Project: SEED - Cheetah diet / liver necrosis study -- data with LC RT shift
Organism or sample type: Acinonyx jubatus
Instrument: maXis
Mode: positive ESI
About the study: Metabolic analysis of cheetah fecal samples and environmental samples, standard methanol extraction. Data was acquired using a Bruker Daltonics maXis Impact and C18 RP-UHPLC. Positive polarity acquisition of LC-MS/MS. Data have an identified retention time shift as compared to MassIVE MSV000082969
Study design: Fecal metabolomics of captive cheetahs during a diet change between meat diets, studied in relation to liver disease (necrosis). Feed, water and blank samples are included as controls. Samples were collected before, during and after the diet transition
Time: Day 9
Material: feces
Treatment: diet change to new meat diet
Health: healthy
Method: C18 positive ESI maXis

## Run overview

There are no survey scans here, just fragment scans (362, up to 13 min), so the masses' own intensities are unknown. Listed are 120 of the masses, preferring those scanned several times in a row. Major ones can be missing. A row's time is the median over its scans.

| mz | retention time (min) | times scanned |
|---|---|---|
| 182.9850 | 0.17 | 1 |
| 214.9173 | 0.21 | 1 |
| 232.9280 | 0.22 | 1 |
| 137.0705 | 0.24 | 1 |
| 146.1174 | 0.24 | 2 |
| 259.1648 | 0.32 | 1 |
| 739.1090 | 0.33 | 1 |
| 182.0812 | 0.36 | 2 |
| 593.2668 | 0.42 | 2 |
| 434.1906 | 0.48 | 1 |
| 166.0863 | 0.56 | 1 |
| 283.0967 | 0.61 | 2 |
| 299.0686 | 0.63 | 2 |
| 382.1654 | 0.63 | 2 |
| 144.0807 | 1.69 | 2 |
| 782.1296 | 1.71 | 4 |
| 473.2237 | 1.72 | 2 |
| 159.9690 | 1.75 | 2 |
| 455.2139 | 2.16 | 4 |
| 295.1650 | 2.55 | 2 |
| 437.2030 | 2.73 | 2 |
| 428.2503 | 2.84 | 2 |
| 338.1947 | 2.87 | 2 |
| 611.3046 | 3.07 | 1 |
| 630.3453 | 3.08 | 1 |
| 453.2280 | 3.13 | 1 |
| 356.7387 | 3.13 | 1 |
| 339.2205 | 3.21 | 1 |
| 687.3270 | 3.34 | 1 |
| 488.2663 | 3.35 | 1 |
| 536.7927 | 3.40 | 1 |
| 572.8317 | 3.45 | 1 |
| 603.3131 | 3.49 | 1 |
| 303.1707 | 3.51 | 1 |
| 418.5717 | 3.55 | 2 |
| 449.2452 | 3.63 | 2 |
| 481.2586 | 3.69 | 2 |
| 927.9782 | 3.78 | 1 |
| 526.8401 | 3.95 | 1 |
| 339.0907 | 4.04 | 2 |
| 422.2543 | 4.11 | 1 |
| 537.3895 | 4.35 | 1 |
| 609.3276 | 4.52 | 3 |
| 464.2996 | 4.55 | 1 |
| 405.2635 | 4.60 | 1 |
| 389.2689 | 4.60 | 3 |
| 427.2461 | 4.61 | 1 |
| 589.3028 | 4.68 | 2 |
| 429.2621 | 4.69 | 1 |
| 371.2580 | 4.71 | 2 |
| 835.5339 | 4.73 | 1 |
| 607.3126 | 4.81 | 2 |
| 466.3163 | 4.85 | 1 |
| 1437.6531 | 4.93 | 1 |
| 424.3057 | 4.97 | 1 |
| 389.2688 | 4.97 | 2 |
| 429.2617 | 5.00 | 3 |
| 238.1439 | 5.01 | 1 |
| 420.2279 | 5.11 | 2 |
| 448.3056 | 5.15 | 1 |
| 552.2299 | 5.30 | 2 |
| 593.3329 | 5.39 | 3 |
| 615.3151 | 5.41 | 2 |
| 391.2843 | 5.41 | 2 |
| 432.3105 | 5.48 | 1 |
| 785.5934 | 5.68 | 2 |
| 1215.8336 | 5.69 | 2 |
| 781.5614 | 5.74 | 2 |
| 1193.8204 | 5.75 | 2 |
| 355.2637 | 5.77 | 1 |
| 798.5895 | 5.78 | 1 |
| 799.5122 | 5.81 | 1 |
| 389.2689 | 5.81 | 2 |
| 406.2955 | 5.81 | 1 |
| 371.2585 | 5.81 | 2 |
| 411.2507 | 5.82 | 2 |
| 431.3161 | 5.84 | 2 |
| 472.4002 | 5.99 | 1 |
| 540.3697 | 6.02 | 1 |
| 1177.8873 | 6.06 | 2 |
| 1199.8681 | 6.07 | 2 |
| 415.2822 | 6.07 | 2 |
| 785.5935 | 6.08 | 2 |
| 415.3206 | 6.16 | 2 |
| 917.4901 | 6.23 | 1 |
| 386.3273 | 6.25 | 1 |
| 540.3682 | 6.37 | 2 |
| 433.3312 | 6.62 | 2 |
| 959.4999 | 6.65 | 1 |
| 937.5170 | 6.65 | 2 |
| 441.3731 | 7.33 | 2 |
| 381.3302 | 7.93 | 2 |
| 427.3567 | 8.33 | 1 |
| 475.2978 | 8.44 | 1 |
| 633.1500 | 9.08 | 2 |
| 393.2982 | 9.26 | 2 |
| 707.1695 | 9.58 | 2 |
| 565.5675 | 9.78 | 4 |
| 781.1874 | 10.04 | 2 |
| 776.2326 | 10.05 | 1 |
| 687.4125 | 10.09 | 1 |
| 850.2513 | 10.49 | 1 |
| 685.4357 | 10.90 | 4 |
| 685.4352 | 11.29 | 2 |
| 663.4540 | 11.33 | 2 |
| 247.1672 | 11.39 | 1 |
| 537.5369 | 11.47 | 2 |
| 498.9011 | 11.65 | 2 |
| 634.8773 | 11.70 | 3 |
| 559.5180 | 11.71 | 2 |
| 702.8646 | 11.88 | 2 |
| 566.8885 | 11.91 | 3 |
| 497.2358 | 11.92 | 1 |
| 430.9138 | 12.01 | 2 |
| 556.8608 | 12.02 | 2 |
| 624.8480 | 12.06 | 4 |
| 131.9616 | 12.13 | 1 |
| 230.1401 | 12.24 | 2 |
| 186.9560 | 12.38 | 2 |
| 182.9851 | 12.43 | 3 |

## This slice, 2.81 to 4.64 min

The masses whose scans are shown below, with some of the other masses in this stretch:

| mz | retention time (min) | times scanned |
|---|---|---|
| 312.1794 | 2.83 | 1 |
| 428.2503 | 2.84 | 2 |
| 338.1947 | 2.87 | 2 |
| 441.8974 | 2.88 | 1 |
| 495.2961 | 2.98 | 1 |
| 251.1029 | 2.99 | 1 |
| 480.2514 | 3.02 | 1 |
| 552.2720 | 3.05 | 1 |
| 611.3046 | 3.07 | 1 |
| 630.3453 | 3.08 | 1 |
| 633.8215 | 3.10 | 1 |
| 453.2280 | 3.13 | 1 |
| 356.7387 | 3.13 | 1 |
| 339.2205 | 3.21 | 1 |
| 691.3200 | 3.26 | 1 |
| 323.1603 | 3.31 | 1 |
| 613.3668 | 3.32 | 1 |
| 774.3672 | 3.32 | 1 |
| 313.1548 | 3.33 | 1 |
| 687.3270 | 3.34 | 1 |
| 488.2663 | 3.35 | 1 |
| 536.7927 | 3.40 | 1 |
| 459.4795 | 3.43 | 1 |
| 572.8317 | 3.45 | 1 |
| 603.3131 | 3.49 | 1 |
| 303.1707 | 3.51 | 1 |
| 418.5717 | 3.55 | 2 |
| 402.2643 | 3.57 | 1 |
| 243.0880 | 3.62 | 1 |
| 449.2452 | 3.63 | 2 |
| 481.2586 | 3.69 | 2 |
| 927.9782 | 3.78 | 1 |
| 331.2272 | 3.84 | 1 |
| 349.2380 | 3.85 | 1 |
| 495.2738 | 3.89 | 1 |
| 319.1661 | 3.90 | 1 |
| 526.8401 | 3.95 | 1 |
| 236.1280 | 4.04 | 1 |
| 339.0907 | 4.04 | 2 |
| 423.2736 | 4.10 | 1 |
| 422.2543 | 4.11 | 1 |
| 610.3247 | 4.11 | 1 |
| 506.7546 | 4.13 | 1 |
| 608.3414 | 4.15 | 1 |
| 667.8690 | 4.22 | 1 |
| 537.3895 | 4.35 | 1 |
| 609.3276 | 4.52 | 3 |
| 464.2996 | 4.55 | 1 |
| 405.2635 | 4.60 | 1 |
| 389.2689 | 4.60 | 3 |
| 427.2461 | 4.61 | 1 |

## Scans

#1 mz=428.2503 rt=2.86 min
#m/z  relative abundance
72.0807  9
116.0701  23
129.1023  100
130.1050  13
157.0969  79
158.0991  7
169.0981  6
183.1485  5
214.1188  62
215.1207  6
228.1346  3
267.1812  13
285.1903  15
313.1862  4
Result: Tentatively CC(C)C(NC(=O)CN)C(=O)NCC(=O)NC(C(=O)N1CCCC1C(=O)O)C(C)C or a related isomer (C19H33N5O6, [M+H]+).
Peak assignments: 267.1812 C13H23N4O2+ (C6H11NO4 lost) | 214.1188 C9H16N3O3+ | 183.1485 C10H19N2O+ | 157.0969 C7H13N2O2+ | 129.1023 C6H13N2O+ | 116.0701 C5H10NO2+ | 72.0807 C4H10N+

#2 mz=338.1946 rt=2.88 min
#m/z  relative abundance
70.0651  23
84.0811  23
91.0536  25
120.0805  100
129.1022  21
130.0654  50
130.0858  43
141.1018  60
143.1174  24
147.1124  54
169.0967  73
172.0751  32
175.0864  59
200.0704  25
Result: Tentative composition C16H29NNaO5+. This ion alone may not settle the call.

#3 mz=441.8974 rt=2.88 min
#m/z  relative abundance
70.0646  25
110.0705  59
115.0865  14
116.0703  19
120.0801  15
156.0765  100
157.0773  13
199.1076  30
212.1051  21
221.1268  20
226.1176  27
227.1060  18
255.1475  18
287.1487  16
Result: Small ions: 156.0765 C6H10N3O2+, 120.0801 C8H10N+, 116.0703 C5H10NO2+, 115.0865 C5H11N2O+, 70.0646 C4H8N+.

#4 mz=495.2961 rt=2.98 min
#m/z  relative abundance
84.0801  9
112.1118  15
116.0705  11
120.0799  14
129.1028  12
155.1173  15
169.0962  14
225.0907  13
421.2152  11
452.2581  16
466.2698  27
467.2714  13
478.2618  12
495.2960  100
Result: C28H39N4O4+; most likely C28H38N4O4 as [M+H]+. No structure assigned. Class: Macrolactams. This scan alone may not settle the call.
Structure candidates for C28H38N4O4 [M+H]+, most likely first: O=C1CC2NCCCNCCCCN(CCCN1)C(=O)CCc1ccc(O)c(c1)Oc1ccc2cc1 (in silico) (0.15) | something else (0.85)
Peak assignments: 495.2960 C28H39N4O4+ (precursor) | 466.2698 C27H36N3O4+ (CH3N lost) | 225.0907 C15H13O2+ | 169.0962 C8H13N2O2+ | 155.1173 C8H15N2O+ | 129.1028 C6H13N2O+ | 120.0799 C8H10N+ | 116.0705 C5H10NO2+ | 112.1118 C7H14N+ | 84.0801 C5H10N+

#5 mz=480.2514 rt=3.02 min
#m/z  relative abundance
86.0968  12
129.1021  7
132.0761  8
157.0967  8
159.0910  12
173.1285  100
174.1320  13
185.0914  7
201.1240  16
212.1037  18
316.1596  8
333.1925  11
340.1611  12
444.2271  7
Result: Small ions: 173.1285 C8H17N2O2+, 159.0910 C10H11N2+, 157.0967 C7H13N2O2+, 129.1021 C6H13N2O+, 86.0968 C5H12N+.

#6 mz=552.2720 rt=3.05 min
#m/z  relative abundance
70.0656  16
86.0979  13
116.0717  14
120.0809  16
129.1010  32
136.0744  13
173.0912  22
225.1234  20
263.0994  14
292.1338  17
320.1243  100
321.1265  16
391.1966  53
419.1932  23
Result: Small ions: 120.0809 C8H10N+, 70.0656 C4H8N+.

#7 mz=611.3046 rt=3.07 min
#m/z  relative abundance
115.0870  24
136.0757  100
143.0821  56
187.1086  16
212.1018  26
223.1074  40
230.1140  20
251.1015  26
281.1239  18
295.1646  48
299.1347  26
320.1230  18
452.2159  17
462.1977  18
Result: C27H43N6O10+; most likely C27H42N6O10 as [M+H]+. No structure assigned.
Peak assignments: 462.1977 C21H28N5O7+ (C6H15NO3 lost) | 452.2159 C22H32N2O8+• | 320.1230 C15H18N3O5+ | 299.1347 C12H19N4O5+ | 295.1646 C15H23N2O4+ | 281.1239 C12H17N4O4+ | 230.1140 C9H16N3O4+ | 223.1074 C11H15N2O3+ | 143.0821 C6H11N2O2+ | 136.0757 C8H10NO+ | 115.0870 C5H11N2O+

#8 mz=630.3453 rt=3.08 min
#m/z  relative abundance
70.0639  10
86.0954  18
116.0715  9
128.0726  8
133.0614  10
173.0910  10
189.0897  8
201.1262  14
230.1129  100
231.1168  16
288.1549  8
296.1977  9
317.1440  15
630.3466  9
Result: C27H48N7O10+; most likely C27H47N7O10 as [M+H]+. No structure assigned. This scan alone may not settle the call.
Peak assignments: 630.3466 C27H48N7O10+ (precursor) | 317.1440 C11H25O10+ | 288.1549 C12H22N3O5+ | 230.1129 C9H16N3O4+ | 173.0910 C7H13N2O3+ | 133.0614 C4H9N2O3+ | 86.0954 C5H12N+

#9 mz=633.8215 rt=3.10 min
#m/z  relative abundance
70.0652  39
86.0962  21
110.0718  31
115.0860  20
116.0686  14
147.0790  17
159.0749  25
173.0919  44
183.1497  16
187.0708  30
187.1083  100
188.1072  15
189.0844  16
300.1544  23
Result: Small ions: 173.0919 C7H13N2O3+, 115.0860 C5H11N2O+, 86.0962 C5H12N+, 70.0652 C4H8N+.

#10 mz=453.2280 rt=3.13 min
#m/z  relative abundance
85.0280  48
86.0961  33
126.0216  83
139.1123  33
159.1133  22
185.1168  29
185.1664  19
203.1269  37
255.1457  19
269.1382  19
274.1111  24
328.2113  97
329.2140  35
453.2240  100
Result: C19H37N2O8S+; most likely C19H36N2O8S as [M+H]+. No structure assigned.
Structure candidates for C19H36N2O8S [M+H]+, most likely first: C[N+](C)(C)CC(CC(=O)[O-])OC(=O)CCCCCCCCC(=O)NCCS(=O)(=O)O (in silico) (0.21) | something else (0.79)
Peak assignments: 453.2240 C19H37N2O8S+ (precursor) | 328.2113 C17H30NO5+ (C2H7NO3S lost) | 274.1111 C12H20NO4S+ (C7H17NO4 lost) | 269.1382 C14H21O5+ | 255.1457 C13H21NO4+• | 203.1269 C10H19O4+ | 185.1168 C10H17O3+ | 159.1133 C7H15N2O2+ | 139.1123 C9H15O+ | 126.0216 C2H8NO3S+ | 86.0961 C5H12N+ | 85.0280 C4H5O2+

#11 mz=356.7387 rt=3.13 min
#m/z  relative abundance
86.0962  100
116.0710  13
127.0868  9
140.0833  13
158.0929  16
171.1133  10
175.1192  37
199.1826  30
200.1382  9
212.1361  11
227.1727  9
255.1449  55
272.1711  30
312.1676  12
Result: Small ions: 127.0868 C6H11N2O+, 116.0710 C5H10NO2+, 86.0962 C5H12N+.

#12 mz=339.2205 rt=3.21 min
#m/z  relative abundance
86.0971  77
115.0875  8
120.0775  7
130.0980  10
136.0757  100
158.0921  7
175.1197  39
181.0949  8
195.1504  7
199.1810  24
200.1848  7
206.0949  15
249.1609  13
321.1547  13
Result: Small ions: 136.0757 C8H10NO+.

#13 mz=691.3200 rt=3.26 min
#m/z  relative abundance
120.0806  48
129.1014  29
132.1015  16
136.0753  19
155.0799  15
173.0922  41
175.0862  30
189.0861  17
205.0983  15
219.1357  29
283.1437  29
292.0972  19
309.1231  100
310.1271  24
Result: Tentative composition C33H47N4O12+. This scan alone may not settle the call.
Peak assignments: 309.1231 C18H17N2O3+ | 292.0972 C18H14NO3+ | 283.1437 C17H19N2O2+ | 219.1357 C12H17N3O+• | 189.0861 C7H13N2O4+ | 175.0862 C10H11N2O+ | 173.0922 C7H13N2O3+ | 136.0753 C8H10NO+ | 132.1015 C6H14NO2+ | 129.1014 C6H13N2O+ | 120.0806 C8H10N+

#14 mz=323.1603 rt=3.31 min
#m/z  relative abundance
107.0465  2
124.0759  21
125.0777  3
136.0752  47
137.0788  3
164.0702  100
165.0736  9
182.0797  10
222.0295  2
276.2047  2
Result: Tentative composition C16H23N2O5+.
Peak assignments: 164.0702 C9H10NO2+ (C7H13NO3 lost) | 136.0752 C8H10NO+ (C8H13NO4 lost) | 124.0759 C7H10NO+ (C9H13NO4 lost)

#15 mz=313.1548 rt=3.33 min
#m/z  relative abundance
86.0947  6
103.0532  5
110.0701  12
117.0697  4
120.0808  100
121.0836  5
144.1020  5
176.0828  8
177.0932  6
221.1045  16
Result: Likely Phe-Phe, NC(Cc1ccccc1)C(=O)NC(Cc1ccccc1)C(=O)O or a close isomer (C18H20N2O3, [M+H]+). Class: Carboxylic acids and derivatives.
Peak assignments: 221.1045 C12H15NO3+• | 144.1020 C7H14NO2+ (C11H7NO lost) | 120.0808 C8H10N+ (C10H11NO3 lost) | 117.0697 C9H9+ (C9H12N2O3 lost) | 103.0532 C8H7+

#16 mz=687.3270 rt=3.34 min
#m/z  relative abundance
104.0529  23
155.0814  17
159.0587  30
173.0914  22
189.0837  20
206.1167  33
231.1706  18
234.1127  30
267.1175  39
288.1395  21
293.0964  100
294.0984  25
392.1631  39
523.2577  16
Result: Small ions: 173.0914 C7H13N2O3+, 155.0814 C7H11N2O2+.

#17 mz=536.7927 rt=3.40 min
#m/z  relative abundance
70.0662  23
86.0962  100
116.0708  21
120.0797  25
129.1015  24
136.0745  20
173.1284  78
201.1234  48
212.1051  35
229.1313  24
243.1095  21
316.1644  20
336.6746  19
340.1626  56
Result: Small ions: 173.1284 C8H17N2O2+, 116.0708 C5H10NO2+, 86.0962 C5H12N+.

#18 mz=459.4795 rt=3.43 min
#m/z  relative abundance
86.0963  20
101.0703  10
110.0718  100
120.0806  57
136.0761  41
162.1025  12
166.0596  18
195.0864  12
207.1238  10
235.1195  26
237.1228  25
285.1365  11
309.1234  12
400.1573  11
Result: Small ions: 162.1025 C9H12N3+, 136.0761 C8H10NO+, 120.0806 C8H10N+, 101.0703 C4H9N2O+, 86.0963 C5H12N+.

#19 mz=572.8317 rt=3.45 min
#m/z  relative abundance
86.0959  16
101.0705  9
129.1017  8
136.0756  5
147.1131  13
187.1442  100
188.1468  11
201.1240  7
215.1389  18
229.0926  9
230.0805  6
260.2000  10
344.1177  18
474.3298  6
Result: Small ions: 147.1131 C6H15N2O2+, 136.0756 C8H10NO+, 129.1017 C6H13N2O+, 101.0705 C4H9N2O+, 86.0959 C5H12N+.

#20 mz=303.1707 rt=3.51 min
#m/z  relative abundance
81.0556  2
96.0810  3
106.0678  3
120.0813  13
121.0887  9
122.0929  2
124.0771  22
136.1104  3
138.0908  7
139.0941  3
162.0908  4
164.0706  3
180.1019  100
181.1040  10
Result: Tentative composition C17H23N2O3+. May be an in-source fragment.
Peak assignments: 180.1019 C10H14NO2+ (C7H9NO lost) | 138.0908 C8H12NO+ (C9H11NO2 lost) | 120.0813 C8H10N+ (C9H13NO3 lost)

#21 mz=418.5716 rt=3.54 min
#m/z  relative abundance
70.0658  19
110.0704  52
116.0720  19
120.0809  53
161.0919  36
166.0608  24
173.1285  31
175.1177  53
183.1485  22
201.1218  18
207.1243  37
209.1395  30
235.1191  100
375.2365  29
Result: Small ions: 173.1285 C8H17N2O2+, 161.0919 C6H13N2O3+, 120.0809 C8H10N+.

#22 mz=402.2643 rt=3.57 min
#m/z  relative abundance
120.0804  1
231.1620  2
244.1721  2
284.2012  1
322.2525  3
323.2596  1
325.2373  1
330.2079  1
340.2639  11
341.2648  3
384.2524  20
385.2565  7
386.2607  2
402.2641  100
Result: C24H36NO4+; most likely C24H35NO4 as [M+H]+. No structure assigned.
Peak assignments: 402.2641 C24H36NO4+ (precursor) | 384.2524 C24H34NO3+ (H2O lost) | 340.2639 C23H34NO+ (CH2O3 lost) | 325.2373 C19H33O4+ (C5H3N lost) | 322.2525 C23H32N+ (CH4O4 lost) | 284.2012 C19H26NO+ (C5H10O3 lost) | 120.0804 C8H10N+

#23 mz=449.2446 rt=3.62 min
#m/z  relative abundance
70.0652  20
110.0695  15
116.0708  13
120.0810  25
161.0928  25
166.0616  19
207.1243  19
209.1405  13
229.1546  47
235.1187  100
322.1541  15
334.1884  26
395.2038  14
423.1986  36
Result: Reads as magnesium adduct ion (MgC17H37N4O8+).

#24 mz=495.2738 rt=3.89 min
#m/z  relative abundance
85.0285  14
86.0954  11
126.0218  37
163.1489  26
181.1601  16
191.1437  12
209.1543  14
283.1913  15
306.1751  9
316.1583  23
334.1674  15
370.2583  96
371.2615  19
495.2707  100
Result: C22H43N2O8S+; most likely C22H42N2O8S as [M+H]+. No structure assigned.
Structure candidates for C22H42N2O8S [M+H]+, most likely first: C[N+](C)(C)CC(CC(=O)[O-])OC(=O)CCCCCCCCCCCC(=O)NCCS(=O)(=O)O (in silico) (0.21) | something else (0.79)
Peak assignments: 495.2707 C22H43N2O8S+ (precursor) | 370.2583 C20H36NO5+ (C2H7NO3S lost) | 334.1674 C15H28NO5S+ (C7H15NO3 lost) | 316.1583 C15H26NO4S+ (C7H17NO4 lost) | 209.1543 C13H21O2+ | 191.1437 C13H19O+ | 163.1489 C12H19+ | 126.0218 C2H8NO3S+ | 86.0954 C5H12N+ | 85.0285 C4H5O2+

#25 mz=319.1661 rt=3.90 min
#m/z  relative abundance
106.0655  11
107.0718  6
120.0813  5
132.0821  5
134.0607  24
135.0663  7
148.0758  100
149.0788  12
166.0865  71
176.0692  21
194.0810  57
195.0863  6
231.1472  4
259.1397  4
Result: C17H23N2O4+; most likely C17H22N2O4 as [M+H]+. No structure assigned.
Peak assignments: 194.0810 C10H12NO3+ (C7H11NO lost) | 166.0865 C9H12NO2+ (C8H11NO2 lost) | 148.0758 C9H10NO+ (C8H13NO3 lost) | 134.0607 C8H8NO+ (C9H15NO3 lost) | 120.0813 C8H10N+ (C9H13NO4 lost) | 106.0655 C7H8N+

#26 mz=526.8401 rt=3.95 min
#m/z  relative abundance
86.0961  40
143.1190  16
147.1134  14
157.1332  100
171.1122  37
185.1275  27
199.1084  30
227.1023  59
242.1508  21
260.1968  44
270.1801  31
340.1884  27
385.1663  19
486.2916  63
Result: Small ions: 157.1332 C8H17N2O+, 86.0961 C5H12N+.

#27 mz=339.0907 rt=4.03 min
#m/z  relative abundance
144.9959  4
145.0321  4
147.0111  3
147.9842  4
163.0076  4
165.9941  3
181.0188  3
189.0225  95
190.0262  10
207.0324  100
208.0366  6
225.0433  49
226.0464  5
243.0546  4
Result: Reads as siloxane background ion.

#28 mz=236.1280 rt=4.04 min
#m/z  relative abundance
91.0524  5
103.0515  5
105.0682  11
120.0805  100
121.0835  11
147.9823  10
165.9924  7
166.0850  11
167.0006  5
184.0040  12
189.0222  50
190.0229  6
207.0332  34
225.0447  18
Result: Tentative composition C13H18NO3+. The call may need more than this one scan. Some main peaks are unassigned, so the spectrum may be mixed.

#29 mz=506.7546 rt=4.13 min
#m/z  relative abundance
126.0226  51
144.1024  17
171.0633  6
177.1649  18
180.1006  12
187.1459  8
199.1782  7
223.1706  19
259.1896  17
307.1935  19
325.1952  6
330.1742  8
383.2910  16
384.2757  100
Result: Not annotated.

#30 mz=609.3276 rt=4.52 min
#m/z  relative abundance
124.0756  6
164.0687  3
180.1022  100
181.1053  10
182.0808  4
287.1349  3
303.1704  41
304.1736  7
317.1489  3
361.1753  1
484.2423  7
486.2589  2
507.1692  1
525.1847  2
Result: C33H45N4O7+; most likely C33H44N4O7 as [M+H]+. No structure assigned. Class: Tetrapyrroles and derivatives.
Peak assignments: 484.2423 C26H34N3O6+ (C7H11NO lost) | 303.1704 C17H23N2O3+ | 182.0808 C9H12NO3+ | 180.1022 C10H14NO2+ | 124.0756 C7H10NO+

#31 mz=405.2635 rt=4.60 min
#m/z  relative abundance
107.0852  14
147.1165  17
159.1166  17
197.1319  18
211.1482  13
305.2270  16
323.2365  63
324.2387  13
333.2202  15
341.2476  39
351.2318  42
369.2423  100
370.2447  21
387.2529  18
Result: [M+H]+ of C24H36O5. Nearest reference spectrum 3a-7,12-diketo-cholanic-acid, CC(CCC(=O)O)C1CCC2C3C(=O)CC4CC(O)CCC4(C)C3CC(=O)C12C; the fit is partial, so an isomer is as likely. Class: Lipids and lipid-like molecules / Steroids and steroid derivatives.
Peak assignments: 387.2529 C24H35O4+ (H2O lost) | 369.2423 C24H33O3+ (2 H2O lost) | 351.2318 C24H31O2+ (3 H2O lost) | 341.2476 C23H33O2+ (CH2O2 + H2O lost) | 323.2365 C23H31O+ | 305.2270 C23H29+ | 211.1482 C16H19+ (C8H18O5 lost) | 197.1319 C15H17+ | 159.1166 C12H15+ | 147.1165 C11H15+ | 107.0852 C8H11+

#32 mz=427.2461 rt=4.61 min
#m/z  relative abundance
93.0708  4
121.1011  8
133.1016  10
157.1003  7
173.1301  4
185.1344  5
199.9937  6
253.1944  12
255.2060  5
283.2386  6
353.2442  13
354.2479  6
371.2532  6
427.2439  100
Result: Appears at about the same time as scan 31, and the two masses fit one molecule, C24H36O5, as [M+H]+ there and [M+Na]+ here. That would make the ion C24H36NaO5+.
Peak assignments: 427.2439 C24H36NaO5+ (precursor) | 353.2442 C22H34NaO2+ (C2H2O3 lost) | 253.1944 C19H25+ (C5H11NaO5 lost) | 157.1003 C12H13+ | 133.1016 C10H13+ | 121.1011 C9H13+

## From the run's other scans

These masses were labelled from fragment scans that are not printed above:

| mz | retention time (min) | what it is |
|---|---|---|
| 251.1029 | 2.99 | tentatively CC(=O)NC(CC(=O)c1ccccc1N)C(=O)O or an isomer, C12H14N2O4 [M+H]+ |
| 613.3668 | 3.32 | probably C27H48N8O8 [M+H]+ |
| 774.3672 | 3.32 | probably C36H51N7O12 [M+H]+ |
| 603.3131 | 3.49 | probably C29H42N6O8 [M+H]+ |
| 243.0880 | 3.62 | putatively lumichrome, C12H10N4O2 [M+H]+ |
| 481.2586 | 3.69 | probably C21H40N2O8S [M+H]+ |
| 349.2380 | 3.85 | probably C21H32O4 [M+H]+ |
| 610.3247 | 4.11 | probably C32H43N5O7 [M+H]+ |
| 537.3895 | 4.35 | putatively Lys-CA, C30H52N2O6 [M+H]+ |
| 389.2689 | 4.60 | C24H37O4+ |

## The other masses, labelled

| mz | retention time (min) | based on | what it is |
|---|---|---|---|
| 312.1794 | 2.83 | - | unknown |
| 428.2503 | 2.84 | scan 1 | tentatively CC(C)C(NC(=O)CN)C(=O)NCC(=O)NC(C(=O)N1CCCC1C(=O)O)C(C)C or an isomer, C19H33N5O6 [M+H]+ |
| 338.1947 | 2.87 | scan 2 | tentatively C16H29NNaO5+ |
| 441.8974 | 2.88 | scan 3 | unknown |
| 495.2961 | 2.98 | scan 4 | probably C28H38N4O4 [M+H]+ |
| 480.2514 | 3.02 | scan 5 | unknown |
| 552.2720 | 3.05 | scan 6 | unknown |
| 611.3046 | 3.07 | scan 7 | probably C27H42N6O10 [M+H]+ |
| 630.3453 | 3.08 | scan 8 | probably C27H47N7O10 [M+H]+ |
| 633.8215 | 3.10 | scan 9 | unknown |
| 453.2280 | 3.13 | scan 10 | probably C19H36N2O8S [M+H]+ |
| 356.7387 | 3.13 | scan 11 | unknown |
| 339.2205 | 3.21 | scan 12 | unknown |
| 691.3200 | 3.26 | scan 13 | tentatively C33H47N4O12+ |
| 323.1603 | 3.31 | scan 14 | tentatively C16H23N2O5+ |
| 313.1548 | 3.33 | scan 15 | likely Phe-Phe or an isomer, C18H20N2O3 [M+H]+ |
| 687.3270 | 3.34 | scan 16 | unknown |
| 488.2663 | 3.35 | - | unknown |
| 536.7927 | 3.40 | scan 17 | unknown |
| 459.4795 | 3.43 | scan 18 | unknown |
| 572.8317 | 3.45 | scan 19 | unknown |
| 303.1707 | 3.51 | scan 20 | tentatively C17H23N2O3+ |
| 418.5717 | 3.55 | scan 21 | unknown |
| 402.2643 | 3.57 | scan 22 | probably C24H35NO4 [M+H]+ |
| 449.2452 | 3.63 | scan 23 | probably a magnesium adduct ion |
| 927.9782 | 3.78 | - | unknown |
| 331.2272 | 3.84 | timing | probably [M+H-H2O]+ of the molecule that gives 349.2380 (C21H32O4) |
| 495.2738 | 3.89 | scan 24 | probably C22H42N2O8S [M+H]+ |
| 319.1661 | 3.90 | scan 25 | probably C17H22N2O4 [M+H]+ |
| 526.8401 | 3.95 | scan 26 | unknown |
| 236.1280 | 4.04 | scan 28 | tentatively C13H18NO3+ (the spectrum may be mixed) |
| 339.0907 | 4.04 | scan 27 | probably a siloxane background ion |
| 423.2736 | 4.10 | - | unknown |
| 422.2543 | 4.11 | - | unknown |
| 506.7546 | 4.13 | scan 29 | unknown |
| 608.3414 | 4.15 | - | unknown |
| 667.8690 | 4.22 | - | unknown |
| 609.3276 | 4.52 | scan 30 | probably C33H44N4O7 [M+H]+ |
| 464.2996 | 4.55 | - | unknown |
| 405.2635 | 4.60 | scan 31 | tentatively 3a-7,12-diketo-cholanic-acid or an isomer, C24H36O5 [M+H]+ |
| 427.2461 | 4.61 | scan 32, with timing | probably [M+Na]+ of the molecule that gives 405.2635 (tentatively 3a-7,12-diketo-cholanic-acid or an isomer) |

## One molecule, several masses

- At 3.85 min, 2 masses probably come from one molecule, C21H32O4: 349.2380 [M+H]+ and 331.2272 [M+H-H2O]+.
- At 4.60 min, 2 masses probably come from one molecule, tentatively 3a-7,12-diketo-cholanic-acid or an isomer (C24H36O5): 405.2635 [M+H]+ and 427.2461 [M+Na]+.